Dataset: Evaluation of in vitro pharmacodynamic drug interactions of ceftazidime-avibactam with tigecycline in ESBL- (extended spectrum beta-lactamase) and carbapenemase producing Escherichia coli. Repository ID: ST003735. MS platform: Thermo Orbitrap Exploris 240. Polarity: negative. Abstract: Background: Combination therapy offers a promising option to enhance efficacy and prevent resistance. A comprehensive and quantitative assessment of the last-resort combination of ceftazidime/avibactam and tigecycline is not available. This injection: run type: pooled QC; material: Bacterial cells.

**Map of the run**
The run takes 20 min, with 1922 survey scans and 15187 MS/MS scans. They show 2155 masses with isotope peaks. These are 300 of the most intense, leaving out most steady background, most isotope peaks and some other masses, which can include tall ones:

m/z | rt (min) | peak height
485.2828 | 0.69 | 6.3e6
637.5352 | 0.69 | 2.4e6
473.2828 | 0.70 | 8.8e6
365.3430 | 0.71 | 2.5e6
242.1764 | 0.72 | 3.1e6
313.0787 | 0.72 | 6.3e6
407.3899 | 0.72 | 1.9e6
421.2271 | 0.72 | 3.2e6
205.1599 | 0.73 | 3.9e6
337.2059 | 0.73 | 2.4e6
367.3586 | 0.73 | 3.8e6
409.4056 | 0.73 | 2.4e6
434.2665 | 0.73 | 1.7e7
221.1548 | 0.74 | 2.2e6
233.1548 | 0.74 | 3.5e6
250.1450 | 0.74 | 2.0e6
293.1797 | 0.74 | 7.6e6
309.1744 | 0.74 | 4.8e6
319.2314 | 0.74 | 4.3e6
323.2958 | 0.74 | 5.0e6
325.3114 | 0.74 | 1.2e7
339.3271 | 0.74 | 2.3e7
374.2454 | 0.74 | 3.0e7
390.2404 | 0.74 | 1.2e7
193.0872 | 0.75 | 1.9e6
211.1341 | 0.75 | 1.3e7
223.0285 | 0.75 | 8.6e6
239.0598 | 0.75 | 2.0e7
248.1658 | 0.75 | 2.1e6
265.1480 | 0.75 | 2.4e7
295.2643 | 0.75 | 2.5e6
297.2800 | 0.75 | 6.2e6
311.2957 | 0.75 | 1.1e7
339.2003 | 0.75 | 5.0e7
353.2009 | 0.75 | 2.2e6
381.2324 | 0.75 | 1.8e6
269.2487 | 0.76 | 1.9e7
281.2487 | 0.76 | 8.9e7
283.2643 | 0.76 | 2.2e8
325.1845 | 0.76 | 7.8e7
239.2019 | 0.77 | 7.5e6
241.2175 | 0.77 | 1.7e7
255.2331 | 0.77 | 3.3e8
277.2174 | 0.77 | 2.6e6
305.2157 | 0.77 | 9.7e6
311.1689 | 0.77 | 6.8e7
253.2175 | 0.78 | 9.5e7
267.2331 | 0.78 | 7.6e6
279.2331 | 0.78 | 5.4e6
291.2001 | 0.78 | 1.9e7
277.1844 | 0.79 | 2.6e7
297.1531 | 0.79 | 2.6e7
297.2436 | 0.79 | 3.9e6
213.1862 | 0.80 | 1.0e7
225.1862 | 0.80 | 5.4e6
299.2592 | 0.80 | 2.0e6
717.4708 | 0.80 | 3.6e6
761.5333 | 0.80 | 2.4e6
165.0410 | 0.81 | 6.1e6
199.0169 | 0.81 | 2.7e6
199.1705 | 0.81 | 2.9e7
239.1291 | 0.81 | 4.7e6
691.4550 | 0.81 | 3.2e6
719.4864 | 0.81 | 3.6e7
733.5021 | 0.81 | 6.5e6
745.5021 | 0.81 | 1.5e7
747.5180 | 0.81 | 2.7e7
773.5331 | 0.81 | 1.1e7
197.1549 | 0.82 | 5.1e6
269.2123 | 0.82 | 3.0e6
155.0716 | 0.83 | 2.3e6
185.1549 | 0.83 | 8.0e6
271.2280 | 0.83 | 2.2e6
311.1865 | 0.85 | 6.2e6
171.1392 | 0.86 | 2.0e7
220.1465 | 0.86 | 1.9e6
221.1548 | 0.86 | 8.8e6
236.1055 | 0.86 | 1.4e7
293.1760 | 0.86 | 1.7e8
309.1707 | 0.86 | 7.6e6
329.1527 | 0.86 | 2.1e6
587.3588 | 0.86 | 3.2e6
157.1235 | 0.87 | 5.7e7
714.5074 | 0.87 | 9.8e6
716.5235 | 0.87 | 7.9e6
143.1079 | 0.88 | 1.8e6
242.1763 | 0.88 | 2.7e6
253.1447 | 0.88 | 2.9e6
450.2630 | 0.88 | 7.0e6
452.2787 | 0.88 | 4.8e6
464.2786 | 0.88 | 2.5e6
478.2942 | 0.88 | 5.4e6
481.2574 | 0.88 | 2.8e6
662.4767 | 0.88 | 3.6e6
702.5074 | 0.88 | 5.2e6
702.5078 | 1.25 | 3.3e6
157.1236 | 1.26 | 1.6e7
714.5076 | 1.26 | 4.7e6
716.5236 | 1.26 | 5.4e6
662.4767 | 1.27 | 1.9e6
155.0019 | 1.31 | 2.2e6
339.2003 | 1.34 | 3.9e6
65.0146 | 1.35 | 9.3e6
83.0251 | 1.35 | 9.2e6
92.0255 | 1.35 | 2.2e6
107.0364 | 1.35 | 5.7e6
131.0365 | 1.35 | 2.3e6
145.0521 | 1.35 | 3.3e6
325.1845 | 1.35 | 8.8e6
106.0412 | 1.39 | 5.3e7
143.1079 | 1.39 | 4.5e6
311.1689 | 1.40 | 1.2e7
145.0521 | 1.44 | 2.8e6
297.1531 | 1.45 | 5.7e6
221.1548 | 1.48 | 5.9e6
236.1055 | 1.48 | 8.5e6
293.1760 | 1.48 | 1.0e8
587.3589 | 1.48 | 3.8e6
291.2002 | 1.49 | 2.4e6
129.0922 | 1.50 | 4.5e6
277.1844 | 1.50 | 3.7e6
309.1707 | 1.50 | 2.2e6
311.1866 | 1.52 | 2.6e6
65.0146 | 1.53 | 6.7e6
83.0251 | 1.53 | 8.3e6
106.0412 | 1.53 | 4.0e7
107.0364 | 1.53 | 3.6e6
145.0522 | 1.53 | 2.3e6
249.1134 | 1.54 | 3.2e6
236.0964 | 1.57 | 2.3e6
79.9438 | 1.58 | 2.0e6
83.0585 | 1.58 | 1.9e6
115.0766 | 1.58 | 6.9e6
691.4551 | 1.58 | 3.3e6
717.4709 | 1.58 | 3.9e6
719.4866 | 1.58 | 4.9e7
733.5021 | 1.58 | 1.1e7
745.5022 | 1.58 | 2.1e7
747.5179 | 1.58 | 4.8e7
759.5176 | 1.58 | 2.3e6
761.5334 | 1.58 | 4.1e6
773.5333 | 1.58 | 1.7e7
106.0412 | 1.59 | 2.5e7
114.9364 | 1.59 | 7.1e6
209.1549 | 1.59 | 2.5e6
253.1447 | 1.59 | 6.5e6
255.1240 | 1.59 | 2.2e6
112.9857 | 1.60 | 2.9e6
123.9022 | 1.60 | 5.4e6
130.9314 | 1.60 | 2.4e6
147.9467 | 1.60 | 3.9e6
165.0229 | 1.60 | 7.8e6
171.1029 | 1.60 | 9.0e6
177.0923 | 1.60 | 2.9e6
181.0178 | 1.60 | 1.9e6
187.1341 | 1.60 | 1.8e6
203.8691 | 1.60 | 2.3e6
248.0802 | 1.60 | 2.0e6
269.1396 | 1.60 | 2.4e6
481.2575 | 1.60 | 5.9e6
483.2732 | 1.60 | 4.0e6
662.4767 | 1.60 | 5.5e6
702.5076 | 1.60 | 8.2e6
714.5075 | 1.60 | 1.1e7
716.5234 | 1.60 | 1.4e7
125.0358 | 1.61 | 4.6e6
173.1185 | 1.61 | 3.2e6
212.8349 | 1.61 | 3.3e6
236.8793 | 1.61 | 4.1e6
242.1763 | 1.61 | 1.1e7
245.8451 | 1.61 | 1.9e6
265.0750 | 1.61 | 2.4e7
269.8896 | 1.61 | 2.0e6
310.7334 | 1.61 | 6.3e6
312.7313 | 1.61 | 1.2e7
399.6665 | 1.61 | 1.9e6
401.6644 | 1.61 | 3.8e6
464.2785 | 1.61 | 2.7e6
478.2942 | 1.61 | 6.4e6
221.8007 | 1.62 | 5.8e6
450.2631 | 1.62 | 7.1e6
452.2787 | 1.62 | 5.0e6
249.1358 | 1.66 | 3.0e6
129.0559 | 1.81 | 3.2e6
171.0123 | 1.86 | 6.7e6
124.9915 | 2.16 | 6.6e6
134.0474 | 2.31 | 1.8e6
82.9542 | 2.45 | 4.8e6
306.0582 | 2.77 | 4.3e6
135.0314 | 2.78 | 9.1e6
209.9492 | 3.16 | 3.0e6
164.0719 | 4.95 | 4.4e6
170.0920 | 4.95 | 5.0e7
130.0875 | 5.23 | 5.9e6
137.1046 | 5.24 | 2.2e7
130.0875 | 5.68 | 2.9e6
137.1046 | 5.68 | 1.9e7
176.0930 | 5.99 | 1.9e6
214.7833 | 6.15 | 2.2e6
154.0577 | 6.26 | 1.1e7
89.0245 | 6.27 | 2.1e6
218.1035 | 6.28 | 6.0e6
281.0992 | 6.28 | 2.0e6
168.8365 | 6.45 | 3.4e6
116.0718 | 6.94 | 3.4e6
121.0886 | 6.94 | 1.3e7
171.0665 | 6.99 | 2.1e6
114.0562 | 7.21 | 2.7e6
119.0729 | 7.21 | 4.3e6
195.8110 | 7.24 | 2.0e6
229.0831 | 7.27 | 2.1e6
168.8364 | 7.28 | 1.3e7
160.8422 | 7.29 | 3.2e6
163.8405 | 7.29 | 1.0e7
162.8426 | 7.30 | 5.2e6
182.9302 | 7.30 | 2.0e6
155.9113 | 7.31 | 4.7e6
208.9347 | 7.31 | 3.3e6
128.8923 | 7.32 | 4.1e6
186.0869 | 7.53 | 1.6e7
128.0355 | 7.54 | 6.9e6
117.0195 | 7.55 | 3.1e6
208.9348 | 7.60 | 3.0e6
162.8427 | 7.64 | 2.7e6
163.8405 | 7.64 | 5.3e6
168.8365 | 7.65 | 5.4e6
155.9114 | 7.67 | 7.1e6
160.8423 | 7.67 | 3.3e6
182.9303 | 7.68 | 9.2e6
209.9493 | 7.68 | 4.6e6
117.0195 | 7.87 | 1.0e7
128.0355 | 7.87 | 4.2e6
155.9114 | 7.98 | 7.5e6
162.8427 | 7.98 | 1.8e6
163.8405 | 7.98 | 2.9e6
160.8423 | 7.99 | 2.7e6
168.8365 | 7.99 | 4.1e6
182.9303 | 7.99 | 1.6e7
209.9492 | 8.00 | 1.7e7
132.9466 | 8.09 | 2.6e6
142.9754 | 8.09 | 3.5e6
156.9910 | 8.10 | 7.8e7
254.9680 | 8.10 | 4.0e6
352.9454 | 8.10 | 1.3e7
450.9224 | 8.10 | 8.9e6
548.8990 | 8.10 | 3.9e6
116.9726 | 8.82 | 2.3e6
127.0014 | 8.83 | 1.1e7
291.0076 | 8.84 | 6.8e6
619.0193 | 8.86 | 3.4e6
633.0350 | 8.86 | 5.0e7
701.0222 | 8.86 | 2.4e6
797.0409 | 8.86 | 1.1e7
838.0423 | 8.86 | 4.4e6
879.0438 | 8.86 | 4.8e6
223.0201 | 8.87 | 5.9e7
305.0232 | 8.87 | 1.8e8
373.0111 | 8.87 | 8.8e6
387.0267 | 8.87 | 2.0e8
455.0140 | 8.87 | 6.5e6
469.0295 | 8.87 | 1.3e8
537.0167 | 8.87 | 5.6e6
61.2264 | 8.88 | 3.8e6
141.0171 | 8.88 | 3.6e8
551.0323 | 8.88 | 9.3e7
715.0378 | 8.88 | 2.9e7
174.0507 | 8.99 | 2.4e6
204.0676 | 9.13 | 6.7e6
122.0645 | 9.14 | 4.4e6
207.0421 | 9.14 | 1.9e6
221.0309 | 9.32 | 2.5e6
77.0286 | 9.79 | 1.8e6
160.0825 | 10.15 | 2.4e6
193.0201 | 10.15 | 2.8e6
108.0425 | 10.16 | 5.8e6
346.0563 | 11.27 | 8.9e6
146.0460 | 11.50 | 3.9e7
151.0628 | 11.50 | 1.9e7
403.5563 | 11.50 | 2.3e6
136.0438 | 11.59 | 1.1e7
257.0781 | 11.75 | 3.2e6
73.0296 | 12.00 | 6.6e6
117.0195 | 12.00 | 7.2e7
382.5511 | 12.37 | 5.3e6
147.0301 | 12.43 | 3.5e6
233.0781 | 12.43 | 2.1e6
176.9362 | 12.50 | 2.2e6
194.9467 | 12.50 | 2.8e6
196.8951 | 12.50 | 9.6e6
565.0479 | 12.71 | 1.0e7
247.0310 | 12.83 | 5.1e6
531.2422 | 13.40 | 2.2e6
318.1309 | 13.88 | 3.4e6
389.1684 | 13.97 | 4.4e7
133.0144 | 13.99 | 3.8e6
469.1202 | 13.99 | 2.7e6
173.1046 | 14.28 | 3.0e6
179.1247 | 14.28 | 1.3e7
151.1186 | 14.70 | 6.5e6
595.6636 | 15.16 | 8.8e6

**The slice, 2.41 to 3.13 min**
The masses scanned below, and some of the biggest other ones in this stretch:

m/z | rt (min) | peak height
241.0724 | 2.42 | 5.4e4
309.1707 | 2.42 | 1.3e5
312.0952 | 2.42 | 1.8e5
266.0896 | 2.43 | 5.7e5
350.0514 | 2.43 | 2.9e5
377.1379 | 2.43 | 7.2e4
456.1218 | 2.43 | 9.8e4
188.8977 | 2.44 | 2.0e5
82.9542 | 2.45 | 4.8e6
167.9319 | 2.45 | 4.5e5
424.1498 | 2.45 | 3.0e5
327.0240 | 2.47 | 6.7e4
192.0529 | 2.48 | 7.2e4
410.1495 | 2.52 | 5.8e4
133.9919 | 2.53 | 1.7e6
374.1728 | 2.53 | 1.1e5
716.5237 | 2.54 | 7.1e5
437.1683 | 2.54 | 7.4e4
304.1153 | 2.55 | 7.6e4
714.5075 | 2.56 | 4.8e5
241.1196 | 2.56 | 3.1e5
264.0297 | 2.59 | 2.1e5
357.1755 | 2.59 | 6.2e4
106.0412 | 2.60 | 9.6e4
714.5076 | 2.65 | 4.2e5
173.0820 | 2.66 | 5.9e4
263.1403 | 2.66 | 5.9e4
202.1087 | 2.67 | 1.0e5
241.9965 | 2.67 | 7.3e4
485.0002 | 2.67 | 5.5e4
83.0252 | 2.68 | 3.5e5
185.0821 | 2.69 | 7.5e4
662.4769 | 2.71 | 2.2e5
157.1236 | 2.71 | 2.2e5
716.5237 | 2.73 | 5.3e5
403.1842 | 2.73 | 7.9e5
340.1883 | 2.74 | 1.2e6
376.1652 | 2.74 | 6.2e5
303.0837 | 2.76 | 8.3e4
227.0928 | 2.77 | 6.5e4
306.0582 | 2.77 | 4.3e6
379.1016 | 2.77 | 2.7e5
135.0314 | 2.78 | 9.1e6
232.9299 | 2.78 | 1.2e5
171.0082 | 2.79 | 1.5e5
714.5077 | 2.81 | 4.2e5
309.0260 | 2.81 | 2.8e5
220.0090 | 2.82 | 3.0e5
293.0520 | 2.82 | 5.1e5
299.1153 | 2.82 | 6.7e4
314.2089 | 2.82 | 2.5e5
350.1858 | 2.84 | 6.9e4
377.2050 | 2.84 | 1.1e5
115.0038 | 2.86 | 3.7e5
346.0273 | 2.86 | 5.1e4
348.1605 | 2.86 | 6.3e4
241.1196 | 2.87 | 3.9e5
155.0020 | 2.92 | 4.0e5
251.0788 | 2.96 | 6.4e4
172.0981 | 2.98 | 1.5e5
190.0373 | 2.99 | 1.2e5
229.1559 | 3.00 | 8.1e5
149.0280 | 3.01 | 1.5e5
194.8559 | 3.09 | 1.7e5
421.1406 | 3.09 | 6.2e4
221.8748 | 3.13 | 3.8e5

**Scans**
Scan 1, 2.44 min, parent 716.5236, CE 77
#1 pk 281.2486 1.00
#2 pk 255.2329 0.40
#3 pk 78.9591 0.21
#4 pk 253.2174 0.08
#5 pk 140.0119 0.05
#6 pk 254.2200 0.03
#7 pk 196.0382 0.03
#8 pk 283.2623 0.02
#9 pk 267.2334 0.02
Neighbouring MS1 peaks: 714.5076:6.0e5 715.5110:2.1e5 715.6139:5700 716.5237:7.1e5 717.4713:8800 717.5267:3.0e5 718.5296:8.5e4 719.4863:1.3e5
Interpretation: Level 3: PE 16:0_18:1 | C39H76NO8P | [M-H]-.
Assigned peaks:
281.2486: C18H33O2-
255.2329: C16H31O2-
253.2174: C16H29O2-
140.0119: C2H7NO4P-
78.9591: O3P-

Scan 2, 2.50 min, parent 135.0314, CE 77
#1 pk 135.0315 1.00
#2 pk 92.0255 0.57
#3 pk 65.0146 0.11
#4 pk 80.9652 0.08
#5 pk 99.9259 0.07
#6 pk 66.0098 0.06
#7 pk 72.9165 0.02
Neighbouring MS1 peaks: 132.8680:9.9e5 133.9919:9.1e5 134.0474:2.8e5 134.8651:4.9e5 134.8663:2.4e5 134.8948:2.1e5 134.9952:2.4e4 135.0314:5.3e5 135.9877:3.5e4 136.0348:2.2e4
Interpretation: Composition C5H3N4O-; not identified further. Likely class: Imidazopyrimidines.
Assigned peaks:
135.0315: precursor
92.0255: C4H2N3- loss of HNCO
65.0146: C3HN2- loss of C2H2N2O

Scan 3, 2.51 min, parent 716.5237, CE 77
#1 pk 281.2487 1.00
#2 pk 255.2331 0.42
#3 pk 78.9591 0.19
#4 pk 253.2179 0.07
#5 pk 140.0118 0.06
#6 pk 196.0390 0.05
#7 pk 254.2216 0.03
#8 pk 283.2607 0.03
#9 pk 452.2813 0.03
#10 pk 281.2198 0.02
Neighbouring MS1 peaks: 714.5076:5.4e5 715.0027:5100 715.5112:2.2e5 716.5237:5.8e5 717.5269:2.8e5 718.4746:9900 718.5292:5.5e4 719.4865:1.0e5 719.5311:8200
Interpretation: Level 3: PE 16:0_18:1 | C39H76NO8P | [M-H]-.
Assigned peaks:
281.2487: C18H33O2-
255.2331: C16H31O2-
253.2179: C16H29O2-
196.0390: C5H11NO5P-
140.0118: C2H7NO4P-
78.9591: O3P-

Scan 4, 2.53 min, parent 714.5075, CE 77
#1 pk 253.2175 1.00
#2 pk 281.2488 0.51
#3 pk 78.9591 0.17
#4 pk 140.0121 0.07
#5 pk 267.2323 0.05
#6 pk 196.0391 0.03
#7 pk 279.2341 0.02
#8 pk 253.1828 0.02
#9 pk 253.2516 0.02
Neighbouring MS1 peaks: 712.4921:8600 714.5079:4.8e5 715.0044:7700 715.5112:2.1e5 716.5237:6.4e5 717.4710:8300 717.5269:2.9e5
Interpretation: Level 3: PE 16:1_18:1 | C39H74NO8P | [M-H]-.
Assigned peaks:
281.2488: C18H33O2-
267.2323: C17H31O2-
253.2175: C16H29O2-
140.0121: C2H7NO4P-
78.9591: O3P-

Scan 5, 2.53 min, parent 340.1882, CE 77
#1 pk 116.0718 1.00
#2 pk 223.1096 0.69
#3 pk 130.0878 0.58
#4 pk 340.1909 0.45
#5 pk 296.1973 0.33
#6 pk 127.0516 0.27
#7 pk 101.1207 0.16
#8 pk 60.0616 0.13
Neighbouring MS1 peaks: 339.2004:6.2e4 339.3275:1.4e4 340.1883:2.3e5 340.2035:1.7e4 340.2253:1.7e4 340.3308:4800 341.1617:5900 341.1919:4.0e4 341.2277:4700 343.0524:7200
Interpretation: Composition C16H26N3O5-; not identified further.
Assigned peaks:
340.1909: precursor
296.1973: C15H26N3O3- loss of CO2
223.1096: C11H15N2O3- loss of C5H11NO2
130.0878: C6H12NO2-
127.0516: C5H7N2O2-
116.0718: C5H10NO2-

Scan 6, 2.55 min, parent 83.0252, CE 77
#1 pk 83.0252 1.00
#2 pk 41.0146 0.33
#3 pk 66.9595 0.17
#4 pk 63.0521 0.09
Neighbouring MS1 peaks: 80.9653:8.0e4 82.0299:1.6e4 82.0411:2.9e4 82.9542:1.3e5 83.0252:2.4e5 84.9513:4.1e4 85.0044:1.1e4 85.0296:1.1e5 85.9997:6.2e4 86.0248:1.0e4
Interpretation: Composition C3H3N2O-; not identified further.
Chance of each structure for C3H4N2O [M-H]-:
1,3-Dihydroimidazol-2-one, O=c1[nH]cc[nH]1, p=0.28
4H-1,3-oxazol-5-imine, N=C1CN=CO1, p=0.05
Cyanoacetamide, N#CCC(N)=O, p=0.05
not listed, p=0.62

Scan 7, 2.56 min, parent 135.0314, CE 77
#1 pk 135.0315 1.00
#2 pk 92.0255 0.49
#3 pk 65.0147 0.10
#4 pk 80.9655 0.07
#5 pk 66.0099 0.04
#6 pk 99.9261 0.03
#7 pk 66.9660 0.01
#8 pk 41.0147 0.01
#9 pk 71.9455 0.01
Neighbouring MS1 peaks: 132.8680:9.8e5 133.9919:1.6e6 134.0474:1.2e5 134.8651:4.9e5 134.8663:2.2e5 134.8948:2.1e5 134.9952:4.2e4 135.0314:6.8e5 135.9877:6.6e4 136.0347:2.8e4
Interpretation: Composition C5H3N4O-; not identified further.
Assigned peaks:
135.0315: precursor
92.0255: C4H2N3- loss of HNCO
65.0147: C3HN2- loss of C2H2N2O

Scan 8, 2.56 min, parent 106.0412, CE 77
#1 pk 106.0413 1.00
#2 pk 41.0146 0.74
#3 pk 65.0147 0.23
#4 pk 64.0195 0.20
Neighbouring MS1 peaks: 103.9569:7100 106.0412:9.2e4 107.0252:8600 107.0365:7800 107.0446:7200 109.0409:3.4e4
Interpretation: Composition C5H4N3-; not identified further.
Assigned peaks:
106.0413: precursor
65.0147: C3HN2- loss of C2H3N
64.0195: C4H2N- loss of CH2N2

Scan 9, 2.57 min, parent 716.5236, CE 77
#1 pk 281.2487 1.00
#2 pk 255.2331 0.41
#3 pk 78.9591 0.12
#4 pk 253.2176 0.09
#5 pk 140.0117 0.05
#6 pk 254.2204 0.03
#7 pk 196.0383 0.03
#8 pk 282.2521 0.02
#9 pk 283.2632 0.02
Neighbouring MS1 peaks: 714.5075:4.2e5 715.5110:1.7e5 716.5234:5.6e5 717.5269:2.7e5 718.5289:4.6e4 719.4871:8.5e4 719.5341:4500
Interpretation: Lipid: PE 16:0_18:1 (C39H76NO8P, [M-H]-).
Assigned peaks:
281.2487: C18H33O2-
255.2331: C16H31O2-
253.2176: C16H29O2-
140.0117: C2H7NO4P-
78.9591: O3P-

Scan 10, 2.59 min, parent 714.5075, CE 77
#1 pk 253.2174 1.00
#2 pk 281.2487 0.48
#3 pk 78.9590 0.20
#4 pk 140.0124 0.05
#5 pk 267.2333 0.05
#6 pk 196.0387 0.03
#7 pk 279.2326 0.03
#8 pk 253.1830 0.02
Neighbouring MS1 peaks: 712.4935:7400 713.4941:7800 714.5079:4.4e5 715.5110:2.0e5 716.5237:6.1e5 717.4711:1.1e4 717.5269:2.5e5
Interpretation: [M-H]- of PE 16:1_18:1, C39H74NO8P (rule-based lipid annotation).
Assigned peaks:
281.2487: C18H33O2-
267.2333: C17H31O2-
253.2174: C16H29O2-
140.0124: C2H7NO4P-
78.9590: O3P-

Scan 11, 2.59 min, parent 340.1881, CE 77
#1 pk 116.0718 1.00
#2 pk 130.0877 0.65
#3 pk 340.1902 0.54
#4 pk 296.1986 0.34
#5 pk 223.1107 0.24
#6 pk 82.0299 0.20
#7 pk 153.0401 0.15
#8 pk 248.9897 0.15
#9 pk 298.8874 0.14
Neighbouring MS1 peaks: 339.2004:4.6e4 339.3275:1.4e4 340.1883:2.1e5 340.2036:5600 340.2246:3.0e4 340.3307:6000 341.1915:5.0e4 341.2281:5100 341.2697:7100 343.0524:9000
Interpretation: Composition C16H26N3O5-; not identified further.
Assigned peaks:
340.1902: precursor
296.1986: C15H26N3O3- loss of CO2
130.0877: C6H12NO2-
116.0718: C5H10NO2-
82.0299: C4H4NO-

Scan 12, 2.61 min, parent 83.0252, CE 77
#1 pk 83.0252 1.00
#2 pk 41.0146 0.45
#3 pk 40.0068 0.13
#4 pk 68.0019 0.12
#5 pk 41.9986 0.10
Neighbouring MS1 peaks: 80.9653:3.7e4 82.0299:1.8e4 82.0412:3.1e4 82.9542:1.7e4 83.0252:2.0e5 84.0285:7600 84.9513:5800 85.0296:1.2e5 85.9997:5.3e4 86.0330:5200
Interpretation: C3H3N2O-; most likely C3H4N2O as [M-H]-. No structure assigned.
Assigned peaks:
83.0252: precursor
68.0019: C2N2O-•
41.9986: CNO- loss of C2H3N
Chance of each structure for C3H4N2O [M-H]-:
N-cyanoacetamide, CC(=O)NC#N, p=0.43
not listed, p=0.57

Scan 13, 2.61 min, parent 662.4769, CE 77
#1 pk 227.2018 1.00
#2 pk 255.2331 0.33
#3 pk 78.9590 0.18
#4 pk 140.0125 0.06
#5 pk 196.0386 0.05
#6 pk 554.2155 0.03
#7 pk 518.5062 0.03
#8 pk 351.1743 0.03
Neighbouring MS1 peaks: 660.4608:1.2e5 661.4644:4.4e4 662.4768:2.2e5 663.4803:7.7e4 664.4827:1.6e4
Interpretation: PE 14:0_16:0, C35H70NO8P, [M-H]-; phosphatidylethanolamine by its class-specific fragments.
Assigned peaks:
255.2331: C16H31O2-
227.2018: C14H27O2-
196.0386: C5H11NO5P-
140.0125: C2H7NO4P-
78.9590: O3P-

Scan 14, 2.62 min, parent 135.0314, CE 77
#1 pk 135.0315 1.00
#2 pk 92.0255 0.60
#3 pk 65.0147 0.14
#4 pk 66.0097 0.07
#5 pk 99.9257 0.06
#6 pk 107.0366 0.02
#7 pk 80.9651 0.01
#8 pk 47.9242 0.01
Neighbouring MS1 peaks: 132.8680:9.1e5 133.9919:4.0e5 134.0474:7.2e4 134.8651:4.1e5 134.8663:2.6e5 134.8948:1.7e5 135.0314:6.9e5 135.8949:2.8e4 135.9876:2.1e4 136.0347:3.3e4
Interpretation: Composition C5H3N4O-; not identified further. Likely class: Imidazopyrimidines.
Assigned peaks:
135.0315: precursor
92.0255: C4H2N3- loss of HNCO
65.0147: C3HN2- loss of C2H2N2O

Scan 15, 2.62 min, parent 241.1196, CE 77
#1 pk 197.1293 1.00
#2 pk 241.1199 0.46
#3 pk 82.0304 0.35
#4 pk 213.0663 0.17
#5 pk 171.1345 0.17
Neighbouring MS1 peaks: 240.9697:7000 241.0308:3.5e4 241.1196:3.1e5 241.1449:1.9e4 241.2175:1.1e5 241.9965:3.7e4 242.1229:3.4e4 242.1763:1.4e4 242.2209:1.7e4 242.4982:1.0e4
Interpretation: C11H17N2O4-; most likely C11H18N2O4 as [M-H]-. No structure assigned.
Assigned peaks:
241.1199: precursor
197.1293: C10H17N2O2- loss of CO2
82.0304: C4H4NO- loss of C7H13NO3
Chance of each structure for C11H18N2O4 [M-H]-:
Pyroglutamylleucine, CC(C)CC(NC(=O)C1CCC(=O)N1)C(=O)O, p=0.37
PyroglutamylIsoleucine, CCC(C)C(NC(=O)C1CCC(=O)N1)C(=O)O, p=0.03
CC(C)CC1NC(=O)C(CCC(=O)O)NC1=O, p=0.03
not listed, p=0.57

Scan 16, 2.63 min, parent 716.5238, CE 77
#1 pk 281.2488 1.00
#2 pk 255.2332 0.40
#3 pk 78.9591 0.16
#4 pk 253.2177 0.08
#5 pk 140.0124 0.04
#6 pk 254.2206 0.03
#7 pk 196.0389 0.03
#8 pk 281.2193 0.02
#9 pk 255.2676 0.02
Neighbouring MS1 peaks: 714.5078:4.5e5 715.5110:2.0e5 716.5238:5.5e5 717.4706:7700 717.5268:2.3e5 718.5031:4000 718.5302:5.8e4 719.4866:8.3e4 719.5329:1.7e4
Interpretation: Lipid: PE 16:0_18:1 (C39H76NO8P, [M-H]-).
Assigned peaks:
281.2488: C18H33O2-
255.2332: C16H31O2-
253.2177: C16H29O2-
78.9591: O3P-

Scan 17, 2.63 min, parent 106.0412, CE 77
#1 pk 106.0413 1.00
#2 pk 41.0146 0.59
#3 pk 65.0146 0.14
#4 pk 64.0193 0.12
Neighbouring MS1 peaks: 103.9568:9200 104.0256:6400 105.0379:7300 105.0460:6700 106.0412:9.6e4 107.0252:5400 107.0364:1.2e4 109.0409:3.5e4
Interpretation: C5H4N3-; most likely C5H5N3 as [M-H]-. No structure assigned.
Assigned peaks:
106.0413: precursor
65.0146: C3HN2- loss of C2H3N
64.0193: C4H2N- loss of CH2N2
Chance of each structure for C5H5N3 [M-H]-:
5-ethynyl-1H-imidazol-2-amine, C#Cc1cnc(N)[nH]1, p=0.11
CC(CC#N)=NC#N (in silico), p=0.04
not listed, p=0.85

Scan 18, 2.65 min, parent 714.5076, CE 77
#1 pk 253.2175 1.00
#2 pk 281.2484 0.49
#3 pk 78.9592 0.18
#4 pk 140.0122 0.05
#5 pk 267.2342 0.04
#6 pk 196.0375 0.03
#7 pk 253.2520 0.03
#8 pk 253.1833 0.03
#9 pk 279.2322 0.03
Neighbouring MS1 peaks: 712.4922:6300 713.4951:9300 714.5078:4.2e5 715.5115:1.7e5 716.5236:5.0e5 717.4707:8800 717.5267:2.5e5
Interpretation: Level 3: PE 16:1_18:1 | C39H74NO8P | [M-H]-.
Assigned peaks:
281.2484: C18H33O2-
267.2342: C17H31O2-
253.2175: C16H29O2-
140.0122: C2H7NO4P-
78.9592: O3P-

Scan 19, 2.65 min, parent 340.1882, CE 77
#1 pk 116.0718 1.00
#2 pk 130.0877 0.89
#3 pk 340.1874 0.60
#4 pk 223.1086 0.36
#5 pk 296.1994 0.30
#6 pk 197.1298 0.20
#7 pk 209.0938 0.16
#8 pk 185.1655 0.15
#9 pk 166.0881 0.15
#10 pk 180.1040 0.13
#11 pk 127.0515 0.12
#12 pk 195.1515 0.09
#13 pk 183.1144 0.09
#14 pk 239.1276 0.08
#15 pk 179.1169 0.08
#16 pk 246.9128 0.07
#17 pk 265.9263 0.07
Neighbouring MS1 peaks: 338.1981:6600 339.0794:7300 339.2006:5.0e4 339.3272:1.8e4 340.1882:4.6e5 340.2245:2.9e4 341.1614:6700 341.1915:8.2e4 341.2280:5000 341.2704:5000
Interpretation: Composition C16H26N3O5-; not identified further.
Assigned peaks:
340.1874: precursor
223.1086: C11H15N2O3- loss of C5H11NO2
209.0938: C10H13N2O3- loss of C6H13NO2
197.1298: C10H17N2O2- loss of C6H9NO3
185.1655: C10H21N2O- loss of C6H5NO4
183.1144: C9H15N2O2- loss of C7H11NO3
180.1040: C10H14NO2- loss of C6H12N2O3
166.0881: C9H12NO2- loss of C7H14N2O3
130.0877: C6H12NO2-
127.0515: C5H7N2O2-
116.0718: C5H10NO2-

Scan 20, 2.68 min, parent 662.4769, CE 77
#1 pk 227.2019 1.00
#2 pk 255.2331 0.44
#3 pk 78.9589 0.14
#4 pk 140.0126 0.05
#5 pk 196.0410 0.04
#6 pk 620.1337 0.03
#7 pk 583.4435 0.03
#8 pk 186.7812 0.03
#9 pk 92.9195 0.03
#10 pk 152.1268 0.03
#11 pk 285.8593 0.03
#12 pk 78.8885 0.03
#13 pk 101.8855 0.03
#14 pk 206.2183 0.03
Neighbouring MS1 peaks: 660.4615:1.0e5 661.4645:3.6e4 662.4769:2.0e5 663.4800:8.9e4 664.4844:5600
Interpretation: The fragments point to phosphatidylethanolamine: PE 14:0_16:0, C35H70NO8P, [M-H]-.
Assigned peaks:
255.2331: C16H31O2-
227.2019: C14H27O2-
140.0126: C2H7NO4P-
78.9589: O3P-

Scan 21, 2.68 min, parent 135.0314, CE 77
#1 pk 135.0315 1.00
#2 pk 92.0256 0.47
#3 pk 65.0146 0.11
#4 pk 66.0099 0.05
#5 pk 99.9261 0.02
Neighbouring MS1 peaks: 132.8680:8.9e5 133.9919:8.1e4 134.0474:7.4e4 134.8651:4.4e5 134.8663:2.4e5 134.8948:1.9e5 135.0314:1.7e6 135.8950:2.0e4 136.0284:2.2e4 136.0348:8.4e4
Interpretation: Composition C5H3N4O-; not identified further. Likely class: Imidazopyrimidines.
Assigned peaks:
135.0315: precursor
92.0256: C4H2N3- loss of HNCO
65.0146: C3HN2- loss of C2H2N2O

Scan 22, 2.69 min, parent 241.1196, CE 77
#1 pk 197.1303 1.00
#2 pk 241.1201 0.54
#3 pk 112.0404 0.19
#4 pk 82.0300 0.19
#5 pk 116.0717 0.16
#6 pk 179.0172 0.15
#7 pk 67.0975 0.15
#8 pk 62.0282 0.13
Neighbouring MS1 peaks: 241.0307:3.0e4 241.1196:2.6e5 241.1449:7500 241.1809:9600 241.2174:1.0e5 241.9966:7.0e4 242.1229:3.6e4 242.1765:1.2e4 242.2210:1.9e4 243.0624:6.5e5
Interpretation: C11H17N2O4-; most likely C11H18N2O4 as [M-H]-. No structure assigned.
Assigned peaks:
241.1201: precursor
197.1303: C10H17N2O2- loss of CO2
116.0717: C5H10NO2- loss of C6H7NO2
112.0404: C5H6NO2- loss of C6H11NO2
82.0300: C4H4NO- loss of C7H13NO3
Chance of each structure for C11H18N2O4 [M-H]-:
Pyroglutamylleucine, CC(C)CC(NC(=O)C1CCC(=O)N1)C(=O)O, p=0.41
PyroglutamylIsoleucine, CCC(C)C(NC(=O)C1CCC(=O)N1)C(=O)O, p=0.28
2-[(5-oxopyrrolidine-2-carbonyl)amino]hexanoic acid, CCCCC(NC(=O)C1CCC(=O)N1)C(=O)O, p=0.05
not listed, p=0.26

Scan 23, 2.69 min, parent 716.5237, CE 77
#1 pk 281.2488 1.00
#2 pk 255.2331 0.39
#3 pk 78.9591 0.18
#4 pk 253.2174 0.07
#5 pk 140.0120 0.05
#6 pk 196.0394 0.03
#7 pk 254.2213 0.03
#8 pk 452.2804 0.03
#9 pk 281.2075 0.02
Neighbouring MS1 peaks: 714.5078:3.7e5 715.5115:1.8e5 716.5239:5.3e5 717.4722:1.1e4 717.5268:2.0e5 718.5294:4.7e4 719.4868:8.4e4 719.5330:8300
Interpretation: Lipid: PE 16:0_18:1 (C39H76NO8P, [M-H]-).
Assigned peaks:
281.2488: C18H33O2-
255.2331: C16H31O2-
253.2174: C16H29O2-
140.0120: C2H7NO4P-
78.9591: O3P-

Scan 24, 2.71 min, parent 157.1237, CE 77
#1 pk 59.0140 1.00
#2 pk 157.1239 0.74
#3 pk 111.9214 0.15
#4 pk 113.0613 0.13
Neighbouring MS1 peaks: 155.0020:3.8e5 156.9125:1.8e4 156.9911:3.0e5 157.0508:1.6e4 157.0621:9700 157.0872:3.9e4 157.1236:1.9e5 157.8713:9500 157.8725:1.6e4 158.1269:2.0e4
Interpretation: C9H17O2-; most likely C9H18O2 as [M-H]-. No structure assigned.
Assigned peaks:
157.1239: precursor
113.0613: C6H9O2- loss of C3H8
59.0140: C2H3O2- loss of C7H14
Chance of each structure for C9H18O2 [M-H]-:
Heptyl acetate, CCCCCCCOC(C)=O, p=0.28
not listed, p=0.72

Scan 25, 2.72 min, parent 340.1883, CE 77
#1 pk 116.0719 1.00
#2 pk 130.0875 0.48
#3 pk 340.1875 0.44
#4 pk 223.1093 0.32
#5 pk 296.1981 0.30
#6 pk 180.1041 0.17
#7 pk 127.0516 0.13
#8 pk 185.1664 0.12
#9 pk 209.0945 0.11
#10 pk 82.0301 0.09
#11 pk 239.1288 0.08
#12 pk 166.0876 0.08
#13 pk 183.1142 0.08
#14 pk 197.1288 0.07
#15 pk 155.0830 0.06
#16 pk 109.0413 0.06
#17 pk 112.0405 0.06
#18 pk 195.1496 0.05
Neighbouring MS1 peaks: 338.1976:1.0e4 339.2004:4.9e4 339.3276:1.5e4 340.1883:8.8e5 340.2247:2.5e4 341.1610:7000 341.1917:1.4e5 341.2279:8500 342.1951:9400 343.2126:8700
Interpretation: Composition C16H26N3O5-; not identified further.
Assigned peaks:
340.1875: precursor
296.1981: C15H26N3O3- loss of CO2
239.1288: C13H19O4- loss of C3H7N3O
223.1093: C11H15N2O3- loss of C5H11NO2
195.1496: C11H19N2O- loss of C5H7NO4
185.1664: C10H21N2O- loss of C6H5NO4
183.1142: C9H15N2O2- loss of C7H11NO3
180.1041: C10H14NO2- loss of C6H12N2O3
166.0876: C9H12NO2- loss of C7H14N2O3
155.0830: C7H11N2O2- loss of C9H15NO3
130.0875: C6H12NO2-
127.0516: C5H7N2O2-
116.0719: C5H10NO2-
112.0405: C5H6NO2-
109.0413: C5H5N2O-
82.0301: C4H4NO-

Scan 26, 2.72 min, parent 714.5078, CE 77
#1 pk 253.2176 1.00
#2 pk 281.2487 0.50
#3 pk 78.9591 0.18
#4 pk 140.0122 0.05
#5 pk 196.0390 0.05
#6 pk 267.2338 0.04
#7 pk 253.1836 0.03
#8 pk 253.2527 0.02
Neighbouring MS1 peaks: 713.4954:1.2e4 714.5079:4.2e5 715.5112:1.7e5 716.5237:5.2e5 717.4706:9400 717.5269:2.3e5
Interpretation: Level 3: PE 16:1_18:1 | C39H74NO8P | [M-H]-.
Assigned peaks:
281.2487: C18H33O2-
253.2176: C16H29O2-
196.0390: C5H11NO5P-
140.0122: C2H7NO4P-
78.9591: O3P-

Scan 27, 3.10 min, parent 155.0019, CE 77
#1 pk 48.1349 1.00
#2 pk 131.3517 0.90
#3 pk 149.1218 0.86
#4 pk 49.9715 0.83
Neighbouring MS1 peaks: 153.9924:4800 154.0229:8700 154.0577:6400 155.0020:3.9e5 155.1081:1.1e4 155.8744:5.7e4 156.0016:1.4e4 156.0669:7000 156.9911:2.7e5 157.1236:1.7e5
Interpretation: Best ion formula, uncertain: C3H7O5S-. This scan alone may not settle the call. Some main peaks are unassigned, so the spectrum may be mixed.

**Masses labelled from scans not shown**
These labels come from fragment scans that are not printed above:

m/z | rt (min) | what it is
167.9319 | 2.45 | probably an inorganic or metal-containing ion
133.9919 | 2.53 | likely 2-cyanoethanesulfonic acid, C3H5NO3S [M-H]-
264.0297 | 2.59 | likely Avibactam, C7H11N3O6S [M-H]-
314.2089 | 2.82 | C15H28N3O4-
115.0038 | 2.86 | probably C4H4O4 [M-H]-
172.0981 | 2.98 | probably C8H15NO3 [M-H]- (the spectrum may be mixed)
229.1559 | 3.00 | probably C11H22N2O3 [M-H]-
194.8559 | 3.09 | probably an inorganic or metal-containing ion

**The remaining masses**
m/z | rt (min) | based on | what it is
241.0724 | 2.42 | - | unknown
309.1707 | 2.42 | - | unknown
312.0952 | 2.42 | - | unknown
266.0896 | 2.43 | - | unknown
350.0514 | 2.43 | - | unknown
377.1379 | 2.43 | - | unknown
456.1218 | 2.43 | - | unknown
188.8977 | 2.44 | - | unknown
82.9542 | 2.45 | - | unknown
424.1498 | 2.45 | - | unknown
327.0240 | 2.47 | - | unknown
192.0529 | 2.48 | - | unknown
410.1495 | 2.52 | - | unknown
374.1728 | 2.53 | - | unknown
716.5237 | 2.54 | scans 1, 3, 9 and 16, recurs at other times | PE 16:0_18:1, C39H76NO8P [M-H]- (perhaps background, or a peak's tail)
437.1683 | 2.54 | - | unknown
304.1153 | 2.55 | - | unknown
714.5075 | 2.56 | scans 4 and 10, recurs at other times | PE 16:1_18:1, C39H74NO8P [M-H]- (perhaps background, or a peak's tail)
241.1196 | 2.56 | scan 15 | probably C11H18N2O4 [M-H]-
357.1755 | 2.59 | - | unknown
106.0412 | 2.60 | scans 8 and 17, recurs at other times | probably C5H5N3 [M-H]- (perhaps background, or a peak's tail)
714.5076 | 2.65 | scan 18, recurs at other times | PE 16:1_18:1, C39H74NO8P [M-H]- (perhaps background, or a peak's tail)
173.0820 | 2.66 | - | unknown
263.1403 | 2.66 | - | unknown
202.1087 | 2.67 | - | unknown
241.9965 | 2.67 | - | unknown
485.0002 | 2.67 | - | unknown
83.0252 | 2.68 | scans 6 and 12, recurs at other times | probably C3H4N2O [M-H]- (perhaps background, or a peak's tail)
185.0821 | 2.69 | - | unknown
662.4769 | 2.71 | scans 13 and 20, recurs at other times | PE 14:0_16:0, C35H70NO8P [M-H]- (perhaps background, or a peak's tail)
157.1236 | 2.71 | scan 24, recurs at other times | probably C9H18O2 [M-H]- (perhaps background, or a peak's tail)
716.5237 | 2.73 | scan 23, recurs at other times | PE 16:0_18:1, C39H76NO8P [M-H]- (perhaps background, or a peak's tail)
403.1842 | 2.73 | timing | probably [M+NO3]- of the molecule that gives 340.1883 (C16H27N3O5)
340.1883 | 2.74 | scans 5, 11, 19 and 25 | C16H26N3O5-, which with 376.1652 and 403.1842 fits [M-H]- of C16H27N3O5
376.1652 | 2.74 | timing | probably [M+Cl]- of the molecule that gives 340.1883 (C16H27N3O5)
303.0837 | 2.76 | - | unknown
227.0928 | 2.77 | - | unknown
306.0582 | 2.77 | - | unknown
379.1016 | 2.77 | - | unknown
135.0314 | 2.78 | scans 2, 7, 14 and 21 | C5H3N4O-, which with 171.0082 and 293.0520 fits [M-H]- of C5H4N4O
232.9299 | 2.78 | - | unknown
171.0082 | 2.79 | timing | probably [M+Cl]- of the molecule that gives 135.0314 (C5H4N4O)
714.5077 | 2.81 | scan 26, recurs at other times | PE 16:1_18:1, C39H74NO8P [M-H]- (perhaps background, or a peak's tail)
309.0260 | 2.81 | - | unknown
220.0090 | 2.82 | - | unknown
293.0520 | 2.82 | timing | probably [2M+Na-2H]- of the molecule that gives 135.0314 (C5H4N4O)
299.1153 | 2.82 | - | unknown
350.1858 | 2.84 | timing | probably [M+Cl]- of the molecule that gives 314.2089 (C15H29N3O4)
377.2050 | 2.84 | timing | probably [M+NO3]- of the molecule that gives 314.2089 (C15H29N3O4)
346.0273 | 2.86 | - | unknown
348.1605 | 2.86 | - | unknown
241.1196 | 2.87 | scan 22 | probably C11H18N2O4 [M-H]-
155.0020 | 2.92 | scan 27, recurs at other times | tentatively C3H7O5S- (the spectrum may be mixed) (perhaps background, or a peak's tail)
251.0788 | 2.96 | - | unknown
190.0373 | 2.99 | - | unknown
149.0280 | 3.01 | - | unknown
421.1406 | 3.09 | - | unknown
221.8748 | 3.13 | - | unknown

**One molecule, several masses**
- At 2.74 min, 3 masses probably come from one molecule, C16H27N3O5: 340.1883 [M-H]-, 376.1652 [M+Cl]- and 403.1842 [M+NO3]-.
- At 2.78 min, 3 masses probably come from one molecule, C5H4N4O: 135.0314 [M-H]-, 171.0082 [M+Cl]- and 293.0520 [2M+Na-2H]-.
- At 2.82 min, 3 masses probably come from one molecule, C15H29N3O4: 314.2089 [M-H]-, 350.1858 [M+Cl]- and 377.2050 [M+NO3]-.